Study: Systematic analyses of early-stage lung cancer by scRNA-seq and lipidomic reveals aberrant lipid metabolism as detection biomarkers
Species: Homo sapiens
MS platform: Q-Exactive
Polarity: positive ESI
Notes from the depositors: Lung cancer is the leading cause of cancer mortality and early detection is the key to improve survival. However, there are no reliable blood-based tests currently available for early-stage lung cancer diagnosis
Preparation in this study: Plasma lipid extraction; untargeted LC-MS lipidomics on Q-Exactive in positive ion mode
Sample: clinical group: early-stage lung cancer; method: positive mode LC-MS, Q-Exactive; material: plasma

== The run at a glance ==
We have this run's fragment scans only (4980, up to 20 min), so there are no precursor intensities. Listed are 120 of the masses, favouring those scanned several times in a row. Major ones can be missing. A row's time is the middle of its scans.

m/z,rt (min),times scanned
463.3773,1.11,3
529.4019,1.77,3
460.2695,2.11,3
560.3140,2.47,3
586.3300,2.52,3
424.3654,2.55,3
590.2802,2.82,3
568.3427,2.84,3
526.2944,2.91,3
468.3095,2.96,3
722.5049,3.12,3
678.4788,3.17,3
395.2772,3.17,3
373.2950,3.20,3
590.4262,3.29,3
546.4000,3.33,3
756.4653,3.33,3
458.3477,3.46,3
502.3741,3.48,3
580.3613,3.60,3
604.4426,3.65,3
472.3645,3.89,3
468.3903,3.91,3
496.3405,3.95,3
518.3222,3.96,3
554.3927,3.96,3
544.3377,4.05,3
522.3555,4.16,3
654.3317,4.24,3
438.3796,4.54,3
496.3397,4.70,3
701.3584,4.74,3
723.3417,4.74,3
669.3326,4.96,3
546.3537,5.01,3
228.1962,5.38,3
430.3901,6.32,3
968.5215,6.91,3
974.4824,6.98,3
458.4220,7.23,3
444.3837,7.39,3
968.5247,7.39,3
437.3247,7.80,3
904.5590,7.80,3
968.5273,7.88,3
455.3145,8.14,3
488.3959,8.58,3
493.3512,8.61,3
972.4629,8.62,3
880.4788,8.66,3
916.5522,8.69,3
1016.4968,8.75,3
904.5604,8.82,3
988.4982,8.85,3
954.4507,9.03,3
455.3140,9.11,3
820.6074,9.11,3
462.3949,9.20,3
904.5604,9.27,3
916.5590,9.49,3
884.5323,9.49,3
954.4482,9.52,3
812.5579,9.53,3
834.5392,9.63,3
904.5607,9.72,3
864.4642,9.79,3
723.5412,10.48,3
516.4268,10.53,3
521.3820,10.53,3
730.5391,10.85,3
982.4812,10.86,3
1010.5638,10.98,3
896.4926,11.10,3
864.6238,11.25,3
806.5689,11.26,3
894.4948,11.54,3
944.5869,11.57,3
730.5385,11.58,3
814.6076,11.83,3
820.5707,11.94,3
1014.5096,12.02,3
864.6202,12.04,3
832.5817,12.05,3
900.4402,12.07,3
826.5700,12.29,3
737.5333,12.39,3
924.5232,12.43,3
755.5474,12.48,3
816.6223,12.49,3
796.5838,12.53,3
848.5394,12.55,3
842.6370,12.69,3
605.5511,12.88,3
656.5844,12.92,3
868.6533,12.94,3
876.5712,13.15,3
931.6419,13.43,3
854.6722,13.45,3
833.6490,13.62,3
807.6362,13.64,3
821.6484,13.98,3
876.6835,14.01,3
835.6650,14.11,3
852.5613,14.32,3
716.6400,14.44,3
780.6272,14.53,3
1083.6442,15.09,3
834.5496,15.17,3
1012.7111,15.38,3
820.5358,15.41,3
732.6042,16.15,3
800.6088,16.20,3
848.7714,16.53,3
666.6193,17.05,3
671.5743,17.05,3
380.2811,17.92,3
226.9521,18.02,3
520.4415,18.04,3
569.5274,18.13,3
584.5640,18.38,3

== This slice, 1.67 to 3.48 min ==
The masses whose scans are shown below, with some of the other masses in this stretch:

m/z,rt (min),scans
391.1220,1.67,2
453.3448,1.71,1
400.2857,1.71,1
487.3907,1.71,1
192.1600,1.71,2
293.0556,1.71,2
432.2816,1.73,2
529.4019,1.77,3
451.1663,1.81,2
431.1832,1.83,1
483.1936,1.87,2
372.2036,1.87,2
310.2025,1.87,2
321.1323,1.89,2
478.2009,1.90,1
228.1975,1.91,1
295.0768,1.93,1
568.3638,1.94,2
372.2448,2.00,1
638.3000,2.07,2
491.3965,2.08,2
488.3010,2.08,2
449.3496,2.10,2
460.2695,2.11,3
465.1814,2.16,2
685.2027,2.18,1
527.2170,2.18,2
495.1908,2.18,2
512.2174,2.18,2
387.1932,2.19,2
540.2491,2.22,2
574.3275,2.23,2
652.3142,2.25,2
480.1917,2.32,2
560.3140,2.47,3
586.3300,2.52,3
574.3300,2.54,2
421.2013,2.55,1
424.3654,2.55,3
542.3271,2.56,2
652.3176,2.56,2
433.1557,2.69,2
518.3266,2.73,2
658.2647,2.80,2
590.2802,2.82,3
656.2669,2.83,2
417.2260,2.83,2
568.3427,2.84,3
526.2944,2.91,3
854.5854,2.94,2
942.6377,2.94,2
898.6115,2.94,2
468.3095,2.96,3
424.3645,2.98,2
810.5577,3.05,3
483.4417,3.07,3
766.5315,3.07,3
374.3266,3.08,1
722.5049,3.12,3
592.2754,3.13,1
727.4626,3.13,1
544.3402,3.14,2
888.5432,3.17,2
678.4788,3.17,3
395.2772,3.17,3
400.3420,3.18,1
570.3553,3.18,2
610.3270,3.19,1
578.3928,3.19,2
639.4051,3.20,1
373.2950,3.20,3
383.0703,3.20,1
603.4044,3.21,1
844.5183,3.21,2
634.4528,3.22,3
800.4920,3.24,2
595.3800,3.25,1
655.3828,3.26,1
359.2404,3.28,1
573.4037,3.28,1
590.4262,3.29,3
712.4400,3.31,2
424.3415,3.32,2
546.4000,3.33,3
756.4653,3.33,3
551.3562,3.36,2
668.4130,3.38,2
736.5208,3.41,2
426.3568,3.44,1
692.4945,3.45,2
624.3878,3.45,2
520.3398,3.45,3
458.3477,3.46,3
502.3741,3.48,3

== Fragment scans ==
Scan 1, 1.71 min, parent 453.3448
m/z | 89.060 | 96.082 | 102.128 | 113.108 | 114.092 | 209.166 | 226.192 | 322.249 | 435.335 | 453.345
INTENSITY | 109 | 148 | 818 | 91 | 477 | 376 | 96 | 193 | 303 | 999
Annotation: Composition C24H45N4O4+; not identified further. Confidence 0.96. Likely class: Lactams. A better scan would help confirm this.
Fragment ions:
453.345 C24H45N4O4+ (precursor)
435.335 C24H43N4O3+ (loss of H2O)
322.249 C18H32N3O2+
226.192 C12H24N3O+
209.166 C12H21N2O+
114.092 C6H12NO+
113.108 C6H13N2+
102.128 C6H16N+
96.082 C6H10N+

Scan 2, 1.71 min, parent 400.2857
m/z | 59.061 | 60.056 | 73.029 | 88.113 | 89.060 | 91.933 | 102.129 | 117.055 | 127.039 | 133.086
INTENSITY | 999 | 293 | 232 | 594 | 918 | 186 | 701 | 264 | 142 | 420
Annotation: Small ions: 117.055 C5H9O3+, 102.129 C6H16N+, 89.060 C4H9O2+, 88.113 C5H14N+, 73.029 C3H5O2+, 59.061 C2H7N2+. Possible markers: 89.060 (polyethylene glycol unit). Formula: undetermined. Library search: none.

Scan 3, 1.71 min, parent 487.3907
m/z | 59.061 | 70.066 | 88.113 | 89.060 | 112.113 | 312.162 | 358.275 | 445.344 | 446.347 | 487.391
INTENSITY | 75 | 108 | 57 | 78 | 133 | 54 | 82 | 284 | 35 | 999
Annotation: [M]+ of C30H51N2O3; best candidate, uncertain: C=CC[N+]1(C2CC3C4CCC5CC(O)C(N6CCOCC6)CC5(C)C4CCC3(C)C2O)CCCC1. Confidence 0.64. Likely class: Steroids and steroid derivatives.
Fragment ions:
487.391 C30H51N2O3+ (precursor)
445.344 C27H45N2O3+ (loss of C3H6)
358.275 C23H36NO2+
112.113 C7H14N+
88.113 C5H14N+
70.066 C4H8N+
59.061 C2H7N2+
Ranked candidates for C30H51N2O3 [M]+:
C=CC[N+]1(C2CC3C4CCC5CC(O)C(N6CCOCC6)CC5(C)C4CCC3(C)C2O)CCCC1 (0.64)
something else (0.36)

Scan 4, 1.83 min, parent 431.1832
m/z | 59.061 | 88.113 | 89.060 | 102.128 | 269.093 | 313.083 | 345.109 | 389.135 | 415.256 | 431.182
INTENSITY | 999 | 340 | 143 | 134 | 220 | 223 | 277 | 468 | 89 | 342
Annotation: Small ions: 102.128 C6H16N+, 89.060 C4H9O2+, 88.113 C5H14N+, 59.061 C2H7N2+. Formula candidates: C22H27N2O7+, score 0.14. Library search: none.

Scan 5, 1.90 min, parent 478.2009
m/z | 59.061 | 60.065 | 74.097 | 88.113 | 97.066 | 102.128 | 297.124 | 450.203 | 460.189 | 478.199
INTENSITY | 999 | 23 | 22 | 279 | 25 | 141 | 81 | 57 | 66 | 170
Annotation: Small ions: 102.128 C6H16N+, 88.113 C5H14N+, 59.061 C2H7N2+. Formula: undetermined. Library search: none.

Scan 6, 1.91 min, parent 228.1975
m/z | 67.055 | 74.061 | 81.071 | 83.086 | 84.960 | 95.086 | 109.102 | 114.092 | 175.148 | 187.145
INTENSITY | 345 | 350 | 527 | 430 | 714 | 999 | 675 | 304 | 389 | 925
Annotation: [M+H]+ of C13H25NO2; best candidate, uncertain: 1-(heptan-2-ylamino)cyclopentane-1-carboxylic acid, CCCCCC(C)NC1(C(=O)O)CCCC1. Confidence 0.51.
Fragment ions:
175.148 C13H19+ (loss of 2 H2O + NH3)
114.092 C6H12NO+
109.102 C8H13+
95.086 C7H11+
83.086 C6H11+
81.071 C6H9+
74.061 C3H8NO+
67.055 C5H7+
Ranked candidates for C13H25NO2 [M+H]+:
1-(heptan-2-ylamino)cyclopentane-1-carboxylic acid, CCCCCC(C)NC1(C(=O)O)CCCC1 (0.51)
something else (0.49)

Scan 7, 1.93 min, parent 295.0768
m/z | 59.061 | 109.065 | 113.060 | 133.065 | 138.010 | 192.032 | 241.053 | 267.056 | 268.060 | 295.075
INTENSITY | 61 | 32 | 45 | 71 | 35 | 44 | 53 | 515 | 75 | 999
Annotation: [M+H]+ of C16H11ClN4; best candidate, uncertain: estazolam, Clc1ccc2c(c1)C(c1ccccc1)=NCc1nncn1-2. Confidence 0.61.
Fragment ions:
295.075 C16H12ClN4+ (precursor)
267.056 C15H10ClN3+•
241.053 C14H10ClN2+ (loss of C2H2N2)
192.032 C9H7ClN3+
138.010 C7H5ClN+
Ranked candidates for C16H11ClN4 [M+H]+:
estazolam, Clc1ccc2c(c1)C(c1ccccc1)=NCc1nncn1-2 (0.61)
something else (0.39)

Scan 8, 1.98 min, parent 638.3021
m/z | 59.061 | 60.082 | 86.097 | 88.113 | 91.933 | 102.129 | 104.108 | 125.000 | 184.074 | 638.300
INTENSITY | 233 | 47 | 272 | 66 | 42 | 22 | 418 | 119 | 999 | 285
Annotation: Small ions: 104.108 C5H14NO+, 88.113 C5H14N+, 86.097 C5H12N+, 59.061 C2H7N2+. Possible markers: 104.108 (choline). Formula: undetermined. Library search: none.

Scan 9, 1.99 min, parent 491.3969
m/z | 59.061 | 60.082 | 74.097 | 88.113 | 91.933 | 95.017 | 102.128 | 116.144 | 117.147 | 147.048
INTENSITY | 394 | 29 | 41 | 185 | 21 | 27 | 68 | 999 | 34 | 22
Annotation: Small ions: 116.144 C7H18N+, 102.128 C6H16N+, 88.113 C5H14N+, 59.061 C2H7N2+. Formula candidates: C33H51N2O+, score 0.12; C28H51N4O3+, score 0.09. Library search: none.

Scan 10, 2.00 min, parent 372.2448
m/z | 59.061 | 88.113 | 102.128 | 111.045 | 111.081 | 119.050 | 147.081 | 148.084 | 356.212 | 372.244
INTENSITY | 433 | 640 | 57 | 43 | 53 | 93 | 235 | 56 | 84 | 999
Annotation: Small ions: 102.128 C6H16N+, 88.113 C5H14N+, 59.061 C2H7N2+. Formula: undetermined. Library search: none.

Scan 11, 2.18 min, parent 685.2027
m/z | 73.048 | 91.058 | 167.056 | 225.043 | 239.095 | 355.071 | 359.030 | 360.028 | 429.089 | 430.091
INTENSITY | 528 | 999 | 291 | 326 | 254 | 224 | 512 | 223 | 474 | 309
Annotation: Likely siloxane background ion. Confidence 0.95.

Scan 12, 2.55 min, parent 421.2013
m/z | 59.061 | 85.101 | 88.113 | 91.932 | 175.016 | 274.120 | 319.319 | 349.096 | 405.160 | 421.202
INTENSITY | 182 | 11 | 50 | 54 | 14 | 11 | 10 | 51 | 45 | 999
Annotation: Formula candidates: C22H30KN4O2+, score 0.60. If right, neutral C22H30N4O2, [M+K]+. If C22H30KN4O2+: fragments: 175.016 C8H8KO2+, 88.113 C5H14N+, 85.101 C6H13+, 59.061 C2H7N2+. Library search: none.

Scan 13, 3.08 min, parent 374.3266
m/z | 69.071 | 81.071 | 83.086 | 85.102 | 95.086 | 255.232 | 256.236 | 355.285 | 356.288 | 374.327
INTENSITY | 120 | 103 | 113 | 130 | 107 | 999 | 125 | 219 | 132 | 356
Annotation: Ion formula probably C21H44NO4+. This ion alone may not settle the call. Confidence 0.67.
Fragment ions:
374.327 C21H44NO4+ (precursor)
255.232 C16H31O2+
95.086 C7H11+
85.102 C6H13+
83.086 C6H11+
81.071 C6H9+
69.071 C5H9+

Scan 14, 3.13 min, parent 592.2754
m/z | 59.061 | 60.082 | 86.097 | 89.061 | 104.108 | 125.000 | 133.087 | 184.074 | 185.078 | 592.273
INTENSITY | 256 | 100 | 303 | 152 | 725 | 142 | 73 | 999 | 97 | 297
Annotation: Small ions: 104.108 C5H14NO+, 89.061 C4H9O2+, 86.097 C5H12N+, 60.082 C3H10N+, 59.061 C2H7N2+. Possible markers: 104.108 (choline), 89.061 (polyethylene glycol unit). Formula: undetermined. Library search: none.

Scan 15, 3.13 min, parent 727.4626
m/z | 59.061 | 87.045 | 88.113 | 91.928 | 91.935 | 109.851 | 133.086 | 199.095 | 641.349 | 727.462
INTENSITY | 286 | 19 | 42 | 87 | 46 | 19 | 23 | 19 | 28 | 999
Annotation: Composition C37H68NaO12+; not identified further. This ion alone may not settle the call.

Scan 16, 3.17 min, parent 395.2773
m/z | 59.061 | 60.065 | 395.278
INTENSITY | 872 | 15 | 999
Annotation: Composition C21H40NaO5+; not identified further. This ion alone may not settle the call.

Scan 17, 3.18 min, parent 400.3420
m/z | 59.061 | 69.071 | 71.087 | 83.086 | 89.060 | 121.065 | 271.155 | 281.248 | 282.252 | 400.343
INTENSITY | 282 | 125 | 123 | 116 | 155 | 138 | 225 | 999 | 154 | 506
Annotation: Ion formula probably C23H46NO4+. Confidence 0.80.
Fragment ions:
400.343 C23H46NO4+ (precursor)
281.248 C18H33O2+
121.065 C8H9O+
83.086 C6H11+
71.087 C5H11+
69.071 C5H9+

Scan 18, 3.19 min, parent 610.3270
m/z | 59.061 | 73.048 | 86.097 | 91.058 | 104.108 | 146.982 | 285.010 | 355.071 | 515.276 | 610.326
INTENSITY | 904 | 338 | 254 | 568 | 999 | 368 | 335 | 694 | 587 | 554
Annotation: Small ions: 104.108 C5H14NO+, 86.097 C5H12N+, 59.061 C2H7N2+. Possible markers: 104.108 (choline), 86.097 (leucine or isoleucine immonium). Formula: undetermined. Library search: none.

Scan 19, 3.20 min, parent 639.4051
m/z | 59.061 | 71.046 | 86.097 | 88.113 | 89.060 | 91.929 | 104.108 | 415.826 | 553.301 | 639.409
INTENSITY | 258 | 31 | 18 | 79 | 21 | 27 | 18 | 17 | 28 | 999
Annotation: Small ions: 104.108 C5H14NO+, 89.060 C4H9O2+, 88.113 C5H14N+, 86.097 C5H12N+, 59.061 C2H7N2+. Formula: undetermined. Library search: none.

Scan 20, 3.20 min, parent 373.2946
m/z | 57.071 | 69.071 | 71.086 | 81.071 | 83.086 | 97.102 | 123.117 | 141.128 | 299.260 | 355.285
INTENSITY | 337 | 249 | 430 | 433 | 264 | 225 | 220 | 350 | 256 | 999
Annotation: Probably MG 18:1;O, C21H40O5, as [M+H]+. Confidence 0.89.
Fragment ions:
355.285 C21H39O4+ (loss of H2O)
299.260 C18H35O3+ (loss of C3H6O2)
141.128 C9H17O+
123.117 C9H15+
97.102 C7H13+
83.086 C6H11+
81.071 C6H9+
71.086 C5H11+
69.071 C5H9+
57.071 C4H9+

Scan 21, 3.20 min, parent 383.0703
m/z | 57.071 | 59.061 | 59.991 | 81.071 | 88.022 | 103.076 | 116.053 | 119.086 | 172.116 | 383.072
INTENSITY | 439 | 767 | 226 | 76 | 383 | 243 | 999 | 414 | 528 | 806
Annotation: Small ions: 119.086 C9H11+, 81.071 C6H9+, 59.061 C2H7N2+, 57.071 C4H9+. Formula: undetermined. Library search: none.

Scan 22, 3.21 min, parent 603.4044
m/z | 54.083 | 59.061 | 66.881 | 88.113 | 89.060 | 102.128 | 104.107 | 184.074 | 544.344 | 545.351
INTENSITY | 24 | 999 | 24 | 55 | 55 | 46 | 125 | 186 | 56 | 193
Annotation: Small ions: 104.107 C5H14NO+, 89.060 C4H9O2+, 88.113 C5H14N+, 59.061 C2H7N2+. Formula: undetermined. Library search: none.

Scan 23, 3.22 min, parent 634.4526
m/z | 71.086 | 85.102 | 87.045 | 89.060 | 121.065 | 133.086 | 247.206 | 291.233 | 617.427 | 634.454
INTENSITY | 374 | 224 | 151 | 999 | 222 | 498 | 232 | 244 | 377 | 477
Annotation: Nonoxynol-9, C33H60O10, [M+NH4]+, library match (level 2). SMILES CCCCCCCCCc1ccc(OCCOCCOCCOCCOCCOCCOCCOCCOCCO)cc1.
Fragment ions:
634.454 C33H64NO10+ (precursor)
617.427 C33H61O10+ (loss of NH3)
291.233 C19H31O2+ (*CCOCCOc1ccc(CCCCCCCCC)cc1)
247.206 C17H27O+ (*CCOc1ccc(CCCCCCCCC)cc1)
133.086 C6H13O3+ (*CCOCCOCCO)
121.065 C8H9O+
89.060 C4H9O2+ (*CCOCCO)
87.045 C4H7O2+
85.102 C6H13+ (*CCCCCC)
71.086 C5H11+ (*CCCCC)

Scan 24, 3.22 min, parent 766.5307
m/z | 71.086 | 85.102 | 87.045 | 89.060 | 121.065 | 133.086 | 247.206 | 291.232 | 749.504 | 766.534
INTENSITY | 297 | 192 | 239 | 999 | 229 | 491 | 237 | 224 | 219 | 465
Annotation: [M+NH4]+ of C39H72O13; a weak lead is CCCCCCCCCc1ccc(OCCOCCOCCOCCOCCOCCOCCOCCOCCOCCOCCOCCO)cc1 or something close to it. Confidence 0.52.
Fragment ions:
766.534 C39H76NO13+ (precursor)
749.504 C39H73O13+ (loss of NH3)
291.232 C19H31O2+
247.206 C17H27O+
133.086 C6H13O3+
121.065 C8H9O+
89.060 C4H9O2+
87.045 C4H7O2+
85.102 C6H13+
71.086 C5H11+
Ranked candidates for C39H72O13 [M+NH4]+:
CCCCCCCCCc1ccc(OCCOCCOCCOCCOCCOCCOCCOCCOCCOCCOCCOCCO)cc1 (0.33)
CCCCCCC(C)(C)c1ccc(OCCOCCOCCOCCOCCOCCOCCOCCOCCOCCOCCOCCO)cc1 (0.04)
something else (0.63)

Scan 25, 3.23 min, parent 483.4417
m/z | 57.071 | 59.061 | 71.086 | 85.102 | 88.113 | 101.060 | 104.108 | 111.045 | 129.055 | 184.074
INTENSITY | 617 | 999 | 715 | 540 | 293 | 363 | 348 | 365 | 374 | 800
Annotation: Small ions: 104.108 C5H14NO+, 88.113 C5H14N+, 85.102 C6H13+, 71.086 C5H11+, 59.061 C2H7N2+, 57.071 C4H9+. Possible markers: 104.108 (choline). Formula: undetermined. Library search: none.

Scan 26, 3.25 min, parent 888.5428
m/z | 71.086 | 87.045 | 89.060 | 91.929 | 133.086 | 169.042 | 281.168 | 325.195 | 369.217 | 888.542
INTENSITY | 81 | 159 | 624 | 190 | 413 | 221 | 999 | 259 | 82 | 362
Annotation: Small ions: 89.060 C4H9O2+, 87.045 C4H7O2+, 71.086 C5H11+. Possible markers: 89.060 (polyethylene glycol unit). Formula: undetermined. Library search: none.

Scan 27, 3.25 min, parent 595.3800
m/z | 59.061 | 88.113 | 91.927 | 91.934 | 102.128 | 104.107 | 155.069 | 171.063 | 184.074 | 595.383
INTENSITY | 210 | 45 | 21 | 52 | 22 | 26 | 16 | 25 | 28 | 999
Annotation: Ion formula probably C31H56NaO9+. This ion alone may not settle the call.

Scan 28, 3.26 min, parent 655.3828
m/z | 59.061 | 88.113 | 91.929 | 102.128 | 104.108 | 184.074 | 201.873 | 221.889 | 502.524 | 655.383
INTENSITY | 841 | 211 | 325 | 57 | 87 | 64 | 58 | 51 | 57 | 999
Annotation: Comes out with scan 23, and together they fit one molecule, C33H60O10, as [M+NH4]+ there and [M+K]+ here. That would make the ion C33H60KO10+.

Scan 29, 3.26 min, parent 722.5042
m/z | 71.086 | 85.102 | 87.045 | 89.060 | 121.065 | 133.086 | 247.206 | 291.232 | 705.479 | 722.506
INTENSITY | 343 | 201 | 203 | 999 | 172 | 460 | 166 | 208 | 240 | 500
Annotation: [M+NH4]+ of C37H68O12; a weak lead is CCCCCCCCCc1ccc(OCCOCCOCCOCCOCCOCCOCCOCCOCCOCCOCCO)cc1 or something close to it. Confidence 0.52. Likely class: Phenol ethers.
Fragment ions:
722.506 C37H72NO12+ (precursor)
705.479 C37H69O12+ (loss of NH3)
291.232 C19H31O2+
247.206 C17H27O+
133.086 C6H13O3+
121.065 C8H9O+
89.060 C4H9O2+
87.045 C4H7O2+
85.102 C6H13+
71.086 C5H11+
Ranked candidates for C37H68O12 [M+NH4]+:
CCCCCCCCCc1ccc(OCCOCCOCCOCCOCCOCCOCCOCCOCCOCCOCCO)cc1 (0.37)
CCCCCCC(C)(C)c1ccc(OCCOCCOCCOCCOCCOCCOCCOCCOCCOCCOCCO)cc1 (0.11)
CCC(C)CCC(CC)c1ccc(OCCOCCOCCOCCOCCOCCOCCOCCOCCOCCOCCO)cc1 (0.06)
something else (0.46)

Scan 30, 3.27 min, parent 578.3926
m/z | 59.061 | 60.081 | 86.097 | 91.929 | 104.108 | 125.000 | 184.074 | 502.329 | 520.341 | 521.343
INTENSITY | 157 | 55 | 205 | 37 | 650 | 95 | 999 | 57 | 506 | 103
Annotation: Small ions: 104.108 C5H14NO+, 86.097 C5H12N+, 60.081 C3H10N+, 59.061 C2H7N2+. Possible markers: 104.108 (choline). Formula: undetermined. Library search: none.

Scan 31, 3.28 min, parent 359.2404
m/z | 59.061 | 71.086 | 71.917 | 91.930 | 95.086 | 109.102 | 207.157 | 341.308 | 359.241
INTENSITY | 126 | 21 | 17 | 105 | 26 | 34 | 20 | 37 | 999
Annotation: Composition C17H36NaO6+; not identified further. This ion alone may not settle the call.

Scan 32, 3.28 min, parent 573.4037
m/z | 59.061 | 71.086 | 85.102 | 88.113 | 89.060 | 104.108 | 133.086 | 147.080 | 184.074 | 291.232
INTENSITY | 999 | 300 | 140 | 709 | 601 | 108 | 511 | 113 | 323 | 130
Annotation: Small ions: 104.108 C5H14NO+, 89.060 C4H9O2+, 88.113 C5H14N+, 85.102 C6H13+, 71.086 C5H11+, 59.061 C2H7N2+. Possible markers: 89.060 (polyethylene glycol unit). Formula: undetermined. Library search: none.

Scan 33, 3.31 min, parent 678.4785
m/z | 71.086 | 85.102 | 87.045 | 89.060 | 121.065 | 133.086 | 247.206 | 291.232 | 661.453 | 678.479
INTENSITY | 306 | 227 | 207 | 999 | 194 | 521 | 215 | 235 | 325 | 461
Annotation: C35H68NO11+; most likely C35H64O11 as [M+NH4]+. No structure assigned. Confidence 0.96. Likely class: Phenol ethers.
Fragment ions:
678.479 C35H68NO11+ (precursor)
661.453 C35H65O11+ (loss of NH3)
291.232 C19H31O2+
247.206 C17H27O+
133.086 C6H13O3+
121.065 C8H9O+
89.060 C4H9O2+
87.045 C4H7O2+
85.102 C6H13+
71.086 C5H11+
Ranked candidates for C35H64O11 [M+NH4]+:
CCCCCCCCCc1ccc(OCCOCCOCCOCCOCCOCCOCCOCCOCCOCCO)cc1 (0.29)
CCCCCCC(C)(C)c1ccc(OCCOCCOCCOCCOCCOCCOCCOCCOCCOCCO)cc1 (0.14)
CC(C)C(C)CC(C)(C)c1ccc(OCCOCCOCCOCCOCCOCCOCCOCCOCCOCCO)cc1 (0.06)
CC(C)CCCCCCc1ccc(OCCOCCOCCOCCOCCOCCOCCOCCOCCOCCO)cc1 (0.03)
something else (0.48)

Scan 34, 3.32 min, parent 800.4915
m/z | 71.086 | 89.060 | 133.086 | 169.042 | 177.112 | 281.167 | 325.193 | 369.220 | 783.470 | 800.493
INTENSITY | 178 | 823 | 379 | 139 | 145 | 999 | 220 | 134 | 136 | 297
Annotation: Neutral losses: NH3 to 783.470. Small ions: 89.060 C4H9O2+, 71.086 C5H11+. Possible markers: 89.060 (polyethylene glycol unit). Formula: undetermined. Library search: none.

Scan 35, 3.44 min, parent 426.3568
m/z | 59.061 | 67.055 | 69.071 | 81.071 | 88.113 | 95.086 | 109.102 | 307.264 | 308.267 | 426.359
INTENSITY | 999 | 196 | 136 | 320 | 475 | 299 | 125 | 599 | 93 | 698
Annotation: Small ions: 109.102 C8H13+, 95.086 C7H11+, 88.113 C5H14N+, 81.071 C6H9+, 69.071 C5H9+, 67.055 C5H7+, 59.061 C2H7N2+. Formula: undetermined. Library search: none.

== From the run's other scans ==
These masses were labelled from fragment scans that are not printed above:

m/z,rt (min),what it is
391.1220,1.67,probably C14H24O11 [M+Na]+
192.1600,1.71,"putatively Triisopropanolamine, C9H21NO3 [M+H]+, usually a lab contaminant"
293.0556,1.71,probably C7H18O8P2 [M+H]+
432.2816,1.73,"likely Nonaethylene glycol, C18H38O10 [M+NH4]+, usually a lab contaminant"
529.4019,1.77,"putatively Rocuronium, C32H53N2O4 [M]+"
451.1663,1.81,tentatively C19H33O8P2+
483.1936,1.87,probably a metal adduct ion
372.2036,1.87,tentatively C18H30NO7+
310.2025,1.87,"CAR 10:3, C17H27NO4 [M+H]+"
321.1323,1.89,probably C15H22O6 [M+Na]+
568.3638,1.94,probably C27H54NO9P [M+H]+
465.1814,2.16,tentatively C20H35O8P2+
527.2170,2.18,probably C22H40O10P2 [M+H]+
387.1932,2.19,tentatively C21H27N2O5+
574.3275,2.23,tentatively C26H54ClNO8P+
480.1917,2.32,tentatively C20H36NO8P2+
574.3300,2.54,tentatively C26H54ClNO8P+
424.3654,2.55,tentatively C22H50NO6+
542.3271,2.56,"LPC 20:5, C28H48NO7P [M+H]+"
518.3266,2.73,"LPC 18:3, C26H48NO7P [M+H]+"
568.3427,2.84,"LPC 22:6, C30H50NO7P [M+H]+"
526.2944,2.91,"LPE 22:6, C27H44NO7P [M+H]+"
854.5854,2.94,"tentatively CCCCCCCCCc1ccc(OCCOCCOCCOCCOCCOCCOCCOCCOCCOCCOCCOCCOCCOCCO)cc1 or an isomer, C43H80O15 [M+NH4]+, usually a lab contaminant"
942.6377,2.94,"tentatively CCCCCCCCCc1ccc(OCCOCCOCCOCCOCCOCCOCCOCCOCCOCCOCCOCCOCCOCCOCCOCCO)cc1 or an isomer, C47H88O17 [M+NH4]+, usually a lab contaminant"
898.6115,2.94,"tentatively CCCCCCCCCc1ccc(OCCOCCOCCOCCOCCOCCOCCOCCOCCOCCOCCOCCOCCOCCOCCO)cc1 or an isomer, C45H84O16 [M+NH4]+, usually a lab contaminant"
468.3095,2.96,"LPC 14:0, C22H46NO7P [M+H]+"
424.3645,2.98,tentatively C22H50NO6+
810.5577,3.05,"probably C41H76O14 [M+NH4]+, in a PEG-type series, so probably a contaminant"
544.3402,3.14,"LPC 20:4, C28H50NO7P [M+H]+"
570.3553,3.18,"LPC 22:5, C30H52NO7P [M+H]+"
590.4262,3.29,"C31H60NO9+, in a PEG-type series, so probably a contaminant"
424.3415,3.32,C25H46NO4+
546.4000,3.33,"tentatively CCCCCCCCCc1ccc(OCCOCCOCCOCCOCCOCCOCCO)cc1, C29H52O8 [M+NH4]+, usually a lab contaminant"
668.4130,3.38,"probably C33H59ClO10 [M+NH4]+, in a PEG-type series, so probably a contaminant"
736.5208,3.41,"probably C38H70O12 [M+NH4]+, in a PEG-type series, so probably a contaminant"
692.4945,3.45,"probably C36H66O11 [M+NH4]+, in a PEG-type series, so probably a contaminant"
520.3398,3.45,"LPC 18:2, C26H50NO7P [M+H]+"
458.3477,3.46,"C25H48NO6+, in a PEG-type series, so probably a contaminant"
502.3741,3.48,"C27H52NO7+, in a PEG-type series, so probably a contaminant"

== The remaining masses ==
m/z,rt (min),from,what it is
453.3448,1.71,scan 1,probably C24H45N4O4+
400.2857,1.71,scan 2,unknown
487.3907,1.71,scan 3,"tentatively C=CC[N+]1(C2CC3C4CCC5CC(O)C(N6CCOCC6)CC5(C)C4CCC3(C)C2O)CCCC1, C30H51N2O3 [M]+"
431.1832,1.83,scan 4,unknown
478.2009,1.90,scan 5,unknown
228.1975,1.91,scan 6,"tentatively 1-(heptan-2-ylamino)cyclopentane-1-carboxylic acid, C13H25NO2 [M+H]+"
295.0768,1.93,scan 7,"tentatively estazolam, C16H11ClN4 [M+H]+"
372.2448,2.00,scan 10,unknown
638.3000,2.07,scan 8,unknown
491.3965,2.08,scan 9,unknown
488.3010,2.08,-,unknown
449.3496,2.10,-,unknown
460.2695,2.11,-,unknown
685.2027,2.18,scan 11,probably a siloxane background ion
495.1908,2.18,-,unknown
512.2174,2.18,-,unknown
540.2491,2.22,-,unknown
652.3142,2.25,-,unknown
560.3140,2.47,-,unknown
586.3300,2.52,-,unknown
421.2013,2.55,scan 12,unknown
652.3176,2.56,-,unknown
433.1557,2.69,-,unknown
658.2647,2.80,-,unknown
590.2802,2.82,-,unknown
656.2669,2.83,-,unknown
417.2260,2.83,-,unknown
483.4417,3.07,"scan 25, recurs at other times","unknown (perhaps background, or a peak's tail)"
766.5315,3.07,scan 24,"tentatively CCCCCCCCCc1ccc(OCCOCCOCCOCCOCCOCCOCCOCCOCCOCCOCCOCCO)cc1 or an isomer, C39H72O13 [M+NH4]+, usually a lab contaminant"
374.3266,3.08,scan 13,tentatively C21H44NO4+
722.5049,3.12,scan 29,"tentatively CCCCCCCCCc1ccc(OCCOCCOCCOCCOCCOCCOCCOCCOCCOCCOCCO)cc1 or an isomer, C37H68O12 [M+NH4]+, usually a lab contaminant"
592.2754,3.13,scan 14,unknown
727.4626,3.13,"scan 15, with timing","probably [M+Na]+ of the molecule that gives 722.5049 (C37H68O12), usually a lab contaminant"
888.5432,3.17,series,"likely an ethoxylated polymer, one of a series with steps of C2H4O"
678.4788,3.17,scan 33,"probably C35H64O11 [M+NH4]+, in a PEG-type series, so probably a contaminant"
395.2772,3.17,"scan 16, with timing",probably [M+Na]+ of the molecule that gives 373.2950 (likely MG 18:1;O)
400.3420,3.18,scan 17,tentatively C23H46NO4+
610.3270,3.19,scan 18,unknown
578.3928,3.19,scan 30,unknown
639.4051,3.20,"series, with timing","probably [M+Na]+ of the molecule that gives 634.4528 (putatively Nonoxynol-9), usually a lab contaminant"
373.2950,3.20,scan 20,"likely MG 18:1;O, C21H40O5 [M+H]+"
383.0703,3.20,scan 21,unknown
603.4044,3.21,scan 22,unknown
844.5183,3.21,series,"likely an ethoxylated polymer, one of a series with steps of C2H4O"
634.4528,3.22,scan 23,"putatively Nonoxynol-9, C33H60O10 [M+NH4]+, usually a lab contaminant"
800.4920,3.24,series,"likely an ethoxylated polymer, one of a series with steps of C2H4O"
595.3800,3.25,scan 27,"tentatively C31H56NaO9+, in a PEG-type series, so probably a contaminant"
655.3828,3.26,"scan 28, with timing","probably [M+K]+ of the molecule that gives 634.4528 (putatively Nonoxynol-9), usually a lab contaminant"
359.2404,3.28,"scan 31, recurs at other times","probably C17H36NaO6+ (perhaps background, or a peak's tail)"
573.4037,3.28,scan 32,unknown
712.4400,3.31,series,"likely an ethoxylated polymer, one of a series with steps of C2H4O"
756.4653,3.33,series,"likely an ethoxylated polymer, one of a series with steps of C2H4O"
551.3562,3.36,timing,"probably [M+Na]+ of the molecule that gives 546.4000 (tentatively CCCCCCCCCc1ccc(OCCOCCOCCOCCOCCOCCOCCO)cc1), usually a lab contaminant"
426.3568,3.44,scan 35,unknown
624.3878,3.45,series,"likely an ethoxylated polymer, one of a series with steps of C2H4O"

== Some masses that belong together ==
- At 3.12 min, 2 masses probably come from one molecule, tentatively CCCCCCCCCc1ccc(OCCOCCOCCOCCOCCOCCOCCOCCOCCOCCOCCO)cc1 or an isomer (C37H68O12), usually a lab contaminant: 722.5049 [M+NH4]+ and 727.4626 [M+Na]+.
- At 3.20 min, 2 masses probably come from one molecule, likely MG 18:1;O (C21H40O5): 373.2950 [M+H]+ and 395.2772 [M+Na]+.
- At 3.22 min, 3 masses probably come from one molecule, putatively Nonoxynol-9 (C33H60O10), usually a lab contaminant: 634.4528 [M+NH4]+, 639.4051 [M+Na]+ and 655.3828 [M+K]+.
- At 3.33 min, 2 masses probably come from one molecule, tentatively CCCCCCCCCc1ccc(OCCOCCOCCOCCOCCOCCOCCO)cc1 (C29H52O8), usually a lab contaminant: 546.4000 [M+NH4]+ and 551.3562 [M+Na]+.